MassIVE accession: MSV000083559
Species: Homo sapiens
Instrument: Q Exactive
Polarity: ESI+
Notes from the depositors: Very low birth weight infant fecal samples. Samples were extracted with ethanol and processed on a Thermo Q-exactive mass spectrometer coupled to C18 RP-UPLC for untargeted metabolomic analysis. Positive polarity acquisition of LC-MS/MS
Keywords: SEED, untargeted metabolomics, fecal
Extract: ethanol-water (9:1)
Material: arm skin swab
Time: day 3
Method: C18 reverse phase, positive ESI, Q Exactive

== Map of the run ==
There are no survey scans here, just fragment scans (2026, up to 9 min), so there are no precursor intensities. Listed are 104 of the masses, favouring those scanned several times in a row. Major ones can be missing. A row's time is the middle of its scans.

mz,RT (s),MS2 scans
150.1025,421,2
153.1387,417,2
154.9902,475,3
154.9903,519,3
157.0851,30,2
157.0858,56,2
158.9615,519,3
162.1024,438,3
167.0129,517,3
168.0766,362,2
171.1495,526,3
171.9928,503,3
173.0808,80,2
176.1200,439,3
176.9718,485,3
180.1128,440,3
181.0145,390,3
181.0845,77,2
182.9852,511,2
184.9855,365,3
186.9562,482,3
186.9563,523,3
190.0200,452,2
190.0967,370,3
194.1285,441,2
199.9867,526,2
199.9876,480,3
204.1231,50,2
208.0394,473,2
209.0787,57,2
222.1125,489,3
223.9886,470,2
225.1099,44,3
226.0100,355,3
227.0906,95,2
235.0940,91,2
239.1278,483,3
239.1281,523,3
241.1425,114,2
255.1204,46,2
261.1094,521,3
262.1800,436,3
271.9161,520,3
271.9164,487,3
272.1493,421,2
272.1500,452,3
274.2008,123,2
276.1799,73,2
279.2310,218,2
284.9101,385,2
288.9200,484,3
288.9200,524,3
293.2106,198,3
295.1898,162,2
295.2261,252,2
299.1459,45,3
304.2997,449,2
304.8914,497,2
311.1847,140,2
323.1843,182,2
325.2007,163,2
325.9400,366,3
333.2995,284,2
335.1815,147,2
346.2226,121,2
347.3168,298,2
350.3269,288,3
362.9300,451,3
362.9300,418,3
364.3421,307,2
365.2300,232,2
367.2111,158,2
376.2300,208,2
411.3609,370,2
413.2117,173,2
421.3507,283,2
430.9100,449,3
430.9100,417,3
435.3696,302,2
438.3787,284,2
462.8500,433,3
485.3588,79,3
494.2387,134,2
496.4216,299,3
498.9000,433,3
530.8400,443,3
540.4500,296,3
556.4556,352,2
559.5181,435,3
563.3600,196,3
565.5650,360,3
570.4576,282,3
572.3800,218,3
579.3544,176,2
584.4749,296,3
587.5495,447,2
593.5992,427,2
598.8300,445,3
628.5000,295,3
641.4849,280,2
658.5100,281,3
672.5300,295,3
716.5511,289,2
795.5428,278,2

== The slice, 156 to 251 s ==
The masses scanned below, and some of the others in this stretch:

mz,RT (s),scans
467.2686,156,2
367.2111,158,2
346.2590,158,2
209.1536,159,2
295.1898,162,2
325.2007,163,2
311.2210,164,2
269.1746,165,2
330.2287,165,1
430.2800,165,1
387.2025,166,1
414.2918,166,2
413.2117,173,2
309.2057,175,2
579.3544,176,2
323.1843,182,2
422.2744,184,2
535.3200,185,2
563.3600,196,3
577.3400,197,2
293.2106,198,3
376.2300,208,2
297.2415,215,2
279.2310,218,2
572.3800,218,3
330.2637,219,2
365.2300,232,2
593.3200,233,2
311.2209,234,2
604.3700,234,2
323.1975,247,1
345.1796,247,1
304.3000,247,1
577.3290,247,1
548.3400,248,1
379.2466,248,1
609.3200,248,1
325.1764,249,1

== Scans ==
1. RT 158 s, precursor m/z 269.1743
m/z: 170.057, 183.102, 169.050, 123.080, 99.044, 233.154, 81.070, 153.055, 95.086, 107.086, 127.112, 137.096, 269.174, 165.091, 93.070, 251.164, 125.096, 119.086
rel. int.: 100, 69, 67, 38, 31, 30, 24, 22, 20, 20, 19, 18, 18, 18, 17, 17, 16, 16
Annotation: The ion is C15H25O4+. Estimated probability 0.93.
Peak formulas, by exact mass: m/z 81.070 C6H9+; m/z 93.070 C7H9+; m/z 95.086 C7H11+; m/z 99.044 C5H7O2+; m/z 107.086 C8H11+; m/z 119.086 C9H11+; m/z 127.112 C8H15O+; m/z 137.096 C9H13O+; m/z 153.055 C8H9O3+; m/z 165.091 C10H13O2+; m/z 169.050 C8H9O4+; m/z 170.057 C8H10O4+•; m/z 183.102 C10H15O3+ (loss of C5H10O); m/z 233.154 C15H21O2+ (loss of 2 H2O); m/z 251.164 C15H23O3+ (loss of H2O); m/z 269.174 C15H25O4+ precursor

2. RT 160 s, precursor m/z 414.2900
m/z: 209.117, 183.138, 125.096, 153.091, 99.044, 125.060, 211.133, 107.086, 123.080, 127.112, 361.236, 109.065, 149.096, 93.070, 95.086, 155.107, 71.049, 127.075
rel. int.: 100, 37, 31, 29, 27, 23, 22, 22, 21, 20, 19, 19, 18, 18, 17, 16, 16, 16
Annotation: Small ions: 107.086 C8H11+, 95.086 C7H11+, 93.070 C7H9+, 71.049 C4H7O+. No confident formula. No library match.

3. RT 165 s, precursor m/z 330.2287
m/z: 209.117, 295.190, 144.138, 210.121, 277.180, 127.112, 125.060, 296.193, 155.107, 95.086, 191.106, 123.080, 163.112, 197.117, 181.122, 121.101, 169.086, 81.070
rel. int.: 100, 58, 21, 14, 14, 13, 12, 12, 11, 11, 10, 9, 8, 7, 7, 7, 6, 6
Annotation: The ion is C17H32NO5+. Estimated probability 1.00.
Peak formulas, by exact mass: m/z 81.070 C6H9+; m/z 95.086 C7H11+; m/z 121.101 C9H13+; m/z 125.060 C7H9O2+; m/z 127.112 C8H15O+; m/z 155.107 C9H15O2+; m/z 163.112 C11H15O+; m/z 169.086 C9H13O3+; m/z 181.122 C11H17O2+; m/z 197.117 C11H17O3+; m/z 277.180 C17H25O3+ (loss of 2 H2O + NH3); m/z 295.190 C17H27O4+ (loss of H2O + NH3)

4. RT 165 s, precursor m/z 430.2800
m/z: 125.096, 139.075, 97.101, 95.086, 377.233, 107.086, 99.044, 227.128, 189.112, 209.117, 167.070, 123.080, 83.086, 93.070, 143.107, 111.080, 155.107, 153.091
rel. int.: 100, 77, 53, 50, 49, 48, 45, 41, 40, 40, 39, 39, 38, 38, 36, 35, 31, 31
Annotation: Ion C22H40NO7+, likely [M+NH4]+ of C22H36O7; structure open. Estimated probability 0.88.
Peak formulas, by exact mass: m/z 83.086 C6H11+; m/z 93.070 C7H9+; m/z 95.086 C7H11+; m/z 97.101 C7H13+; m/z 99.044 C5H7O2+; m/z 107.086 C8H11+; m/z 111.080 C7H11O+; m/z 139.075 C8H11O2+; m/z 143.107 C8H15O2+; m/z 153.091 C9H13O2+; m/z 155.107 C9H15O2+; m/z 167.070 C9H11O3+; m/z 189.112 C9H17O4+; m/z 209.117 C12H17O3+; m/z 227.128 C12H19O4+; m/z 377.233 C22H33O5+ (loss of 2 H2O + NH3)

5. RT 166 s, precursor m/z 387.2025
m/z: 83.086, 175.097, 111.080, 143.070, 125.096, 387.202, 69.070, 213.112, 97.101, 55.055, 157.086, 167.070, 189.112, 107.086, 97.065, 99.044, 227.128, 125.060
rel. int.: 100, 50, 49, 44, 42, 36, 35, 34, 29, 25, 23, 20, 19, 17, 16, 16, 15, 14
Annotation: Ion C19H31O8+, likely [M+H]+ of C19H30O8; structure open. Estimated probability 0.78.
Peak formulas, by exact mass: m/z 55.055 C4H7+; m/z 69.070 C5H9+; m/z 83.086 C6H11+; m/z 97.065 C6H9O+; m/z 97.101 C7H13+; m/z 99.044 C5H7O2+; m/z 107.086 C8H11+; m/z 111.080 C7H11O+; m/z 125.060 C7H9O2+; m/z 143.070 C7H11O3+; m/z 157.086 C8H13O3+; m/z 167.070 C9H11O3+; m/z 175.097 C8H15O4+; m/z 189.112 C9H17O4+; m/z 213.112 C11H17O4+; m/z 227.128 C12H19O4+; m/z 387.202 C19H31O8+ precursor

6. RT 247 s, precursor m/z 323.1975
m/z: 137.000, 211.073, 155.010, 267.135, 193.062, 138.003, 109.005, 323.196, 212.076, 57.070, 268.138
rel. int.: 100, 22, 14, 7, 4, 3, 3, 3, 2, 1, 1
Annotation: Likely butyl 3-dibutoxyphosphorylpropanoate, CCCCOC(=O)CCP(=O)(OCCCC)OCCCC (C15H31O5P, [M+H]+). Estimated probability 0.73. Likely class: Organic phosphonic acids and derivatives.
Structure candidates for C15H31O5P [M+H]+, most likely first: butyl 3-dibutoxyphosphorylpropanoate, CCCCOC(=O)CCP(=O)(OCCCC)OCCCC: 73%; not listed: 27%
Peak formulas, by exact mass: m/z 137.000 C3H6O4P+; m/z 155.010 C3H8O5P+; m/z 193.062 C7H14O4P+; m/z 211.073 C7H16O5P+; m/z 267.135 C11H24O5P+ (loss of C4H8); m/z 323.196 C15H32O5P+ precursor

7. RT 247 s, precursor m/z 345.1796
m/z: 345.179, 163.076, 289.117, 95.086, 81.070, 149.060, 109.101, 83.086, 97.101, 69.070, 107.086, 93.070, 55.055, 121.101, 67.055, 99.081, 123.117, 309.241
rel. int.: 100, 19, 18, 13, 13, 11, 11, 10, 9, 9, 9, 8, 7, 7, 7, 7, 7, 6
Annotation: Comes out with scan 6, and the two masses fit one molecule, C15H31O5P, as [M+H]+ there and [M+Na]+ here. [M+Na]+ of C15H31O5P; best candidate, uncertain: butyl 3-dibutoxyphosphorylpropanoate, CCCCOC(=O)CCP(=O)(OCCCC)OCCCC. Estimated probability 0.66. Likely class: Organic phosphonic acids and derivatives. Another ion of the same compound would help confirm this.
Peak formulas, by exact mass: m/z 55.055 C4H7+; m/z 67.055 C5H7+; m/z 69.070 C5H9+; m/z 81.070 C6H9+; m/z 83.086 C6H11+; m/z 93.070 C7H9+; m/z 95.086 C7H11+; m/z 97.101 C7H13+; m/z 99.081 C6H11O+; m/z 107.086 C8H11+; m/z 109.101 C8H13+; m/z 121.101 C9H13+; m/z 123.117 C9H15+; m/z 149.060 C9H9O2+; m/z 163.076 C10H11O2+; m/z 289.117 C11H23NaO5P+ (loss of C4H8); m/z 345.179 C15H31NaO5P+ precursor

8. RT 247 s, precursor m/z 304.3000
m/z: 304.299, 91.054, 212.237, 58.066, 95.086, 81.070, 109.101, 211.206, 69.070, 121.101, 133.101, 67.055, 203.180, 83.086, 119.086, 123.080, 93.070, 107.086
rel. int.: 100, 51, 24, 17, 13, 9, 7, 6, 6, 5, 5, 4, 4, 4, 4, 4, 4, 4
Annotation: Likely Benzododecinium, CCCCCCCCCCCC[N+](C)(C)Cc1ccccc1 or a close isomer (C21H38N, [M]+). This scan alone may not settle the call. Estimated probability 0.73.
Peak formulas, by exact mass: m/z 58.066 C3H8N+; m/z 67.055 C5H7+; m/z 69.070 C5H9+; m/z 81.070 C6H9+; m/z 83.086 C6H11+; m/z 91.054 C7H7+; m/z 93.070 C7H9+; m/z 95.086 C7H11+; m/z 107.086 C8H11+; m/z 109.101 C8H13+; m/z 119.086 C9H11+; m/z 121.101 C9H13+; m/z 133.101 C10H13+; m/z 203.180 C15H23+; m/z 212.237 C14H30N+ (loss of C7H8); m/z 304.299 C21H38N+ precursor

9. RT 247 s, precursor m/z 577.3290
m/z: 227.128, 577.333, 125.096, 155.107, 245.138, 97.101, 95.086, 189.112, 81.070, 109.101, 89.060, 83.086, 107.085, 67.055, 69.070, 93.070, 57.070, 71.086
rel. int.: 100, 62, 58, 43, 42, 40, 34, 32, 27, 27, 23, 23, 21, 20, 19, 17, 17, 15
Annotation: Small ions: 109.101 C8H13+, 107.085 C8H11+, 97.101 C7H13+, 95.086 C7H11+, 93.070 C7H9+, 89.060 C4H9O2+, 83.086 C6H11+, 81.070 C6H9+, 71.086 C5H11+, 69.070 C5H9+, 67.055 C5H7+, 57.070 C4H9+. Candidate ion formulas, none certain: C32H50O7P+ 0.31. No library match.

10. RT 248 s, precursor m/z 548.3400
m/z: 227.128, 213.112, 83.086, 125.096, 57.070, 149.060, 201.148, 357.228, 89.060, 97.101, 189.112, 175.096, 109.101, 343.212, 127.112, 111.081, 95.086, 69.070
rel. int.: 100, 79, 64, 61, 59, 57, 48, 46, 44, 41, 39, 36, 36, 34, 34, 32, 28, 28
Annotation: [M+NH4]+ of C27H46O10; a weak lead is CCCCCCCC(=O)OCC(COC(=O)CCC(=O)OC(C)CC(=O)O)OC(=O)CCCCCCC or something close to it. Estimated probability 0.51.
Peak formulas, by exact mass: m/z 57.070 C4H9+; m/z 69.070 C5H9+; m/z 83.086 C6H11+; m/z 89.060 C4H9O2+; m/z 95.086 C7H11+; m/z 97.101 C7H13+; m/z 109.101 C8H13+; m/z 111.081 C7H11O+; m/z 127.112 C8H15O+; m/z 149.060 C9H9O2+; m/z 175.096 C8H15O4+; m/z 189.112 C9H17O4+; m/z 201.148 C11H21O3+; m/z 213.112 C11H17O4+; m/z 227.128 C12H19O4+; m/z 343.212 C18H31O6+; m/z 357.228 C19H33O6+

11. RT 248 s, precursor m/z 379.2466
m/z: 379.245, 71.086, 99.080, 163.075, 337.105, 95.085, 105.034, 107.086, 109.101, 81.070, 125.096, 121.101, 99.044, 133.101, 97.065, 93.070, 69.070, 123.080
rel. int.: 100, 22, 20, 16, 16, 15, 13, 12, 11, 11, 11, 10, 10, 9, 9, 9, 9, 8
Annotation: Candidate ion formulas, none certain: C22H35O5+ 0.86. If C22H35O5+: assigned ions: 163.075 C10H11O2+, 133.101 C10H13+, 121.101 C9H13+, 109.101 C8H13+, 107.086 C8H11+, 105.034 C7H5O+, 99.080 C6H11O+, 99.044 C5H7O2+, 97.065 C6H9O+, 95.085 C7H11+, 93.070 C7H9+, 81.070 C6H9+, 71.086 C5H11+, 69.070 C5H9+. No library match. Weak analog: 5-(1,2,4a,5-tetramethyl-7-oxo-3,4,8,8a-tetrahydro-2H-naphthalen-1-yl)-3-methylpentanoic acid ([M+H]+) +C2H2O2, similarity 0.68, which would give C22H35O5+.

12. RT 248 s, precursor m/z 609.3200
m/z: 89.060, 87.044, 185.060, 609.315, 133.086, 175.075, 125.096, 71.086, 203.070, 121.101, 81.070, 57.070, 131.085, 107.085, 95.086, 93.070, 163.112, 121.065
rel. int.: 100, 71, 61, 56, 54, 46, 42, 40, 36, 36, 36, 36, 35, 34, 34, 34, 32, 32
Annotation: Small ions: 131.085 C10H11+, 121.101 C9H13+, 107.085 C8H11+, 95.086 C7H11+, 93.070 C7H9+, 89.060 C4H9O2+, 87.044 C4H7O2+, 81.070 C6H9+, 71.086 C5H11+, 57.070 C4H9+. Candidate ion formulas, none certain: C32H50O9P+ 0.16. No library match.

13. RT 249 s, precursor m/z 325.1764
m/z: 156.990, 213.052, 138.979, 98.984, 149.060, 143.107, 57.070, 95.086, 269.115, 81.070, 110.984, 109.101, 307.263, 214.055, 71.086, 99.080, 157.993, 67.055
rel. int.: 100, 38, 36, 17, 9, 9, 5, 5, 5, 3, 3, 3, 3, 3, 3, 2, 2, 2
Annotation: Ion C14H30O6P+, likely [M+H]+ of C14H29O6P; structure open. Estimated probability 0.89. Likely class: Organic phosphonic acids and derivatives.
Peak formulas, by exact mass: m/z 57.070 C4H9+; m/z 95.086 C7H11+; m/z 98.984 H4O4P+; m/z 138.979 C2H4O5P+; m/z 143.107 C8H15O2+; m/z 149.060 C9H9O2+; m/z 156.990 C2H6O6P+; m/z 213.052 C6H14O6P+; m/z 269.115 C10H22O6P+ (loss of C4H8)

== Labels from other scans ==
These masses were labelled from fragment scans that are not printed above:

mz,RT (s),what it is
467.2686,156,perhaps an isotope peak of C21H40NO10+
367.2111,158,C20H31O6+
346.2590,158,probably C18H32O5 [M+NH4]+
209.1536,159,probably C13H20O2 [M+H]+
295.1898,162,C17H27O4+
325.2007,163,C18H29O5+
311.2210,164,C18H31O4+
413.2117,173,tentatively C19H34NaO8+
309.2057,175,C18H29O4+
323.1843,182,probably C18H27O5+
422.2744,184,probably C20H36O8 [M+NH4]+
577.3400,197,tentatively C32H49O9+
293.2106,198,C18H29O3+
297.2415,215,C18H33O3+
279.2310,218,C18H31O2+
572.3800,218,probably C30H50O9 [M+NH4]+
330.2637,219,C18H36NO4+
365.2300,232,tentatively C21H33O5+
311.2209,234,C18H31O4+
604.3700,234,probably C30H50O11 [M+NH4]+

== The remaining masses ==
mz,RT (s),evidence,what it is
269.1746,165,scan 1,C15H25O4+
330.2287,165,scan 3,C17H32NO5+
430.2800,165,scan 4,probably C22H36O7 [M+NH4]+
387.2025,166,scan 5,probably C19H30O8 [M+H]+
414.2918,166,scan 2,no label
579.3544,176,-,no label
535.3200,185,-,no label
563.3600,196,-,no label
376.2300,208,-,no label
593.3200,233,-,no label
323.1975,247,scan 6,"likely butyl 3-dibutoxyphosphorylpropanoate, C15H31O5P [M+H]+, usually a lab contaminant"
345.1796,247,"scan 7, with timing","probably [M+Na]+ of the molecule that gives 323.1975 (likely butyl 3-dibutoxyphosphorylpropanoate), usually a lab contaminant"
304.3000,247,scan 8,"likely Benzododecinium or an isomer, C21H38N [M]+, usually a lab contaminant"
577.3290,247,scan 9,no label
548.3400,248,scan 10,"tentatively CCCCCCCC(=O)OCC(COC(=O)CCC(=O)OC(C)CC(=O)O)OC(=O)CCCCCCC or an isomer, C27H46O10 [M+NH4]+"
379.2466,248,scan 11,no label
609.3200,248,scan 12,no label
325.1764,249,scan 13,probably C14H29O6P [M+H]+

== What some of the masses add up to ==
- At 247 s, 2 masses probably come from one molecule, likely butyl 3-dibutoxyphosphorylpropanoate (C15H31O5P), usually a lab contaminant: 323.1975 [M+H]+ and 345.1796 [M+Na]+.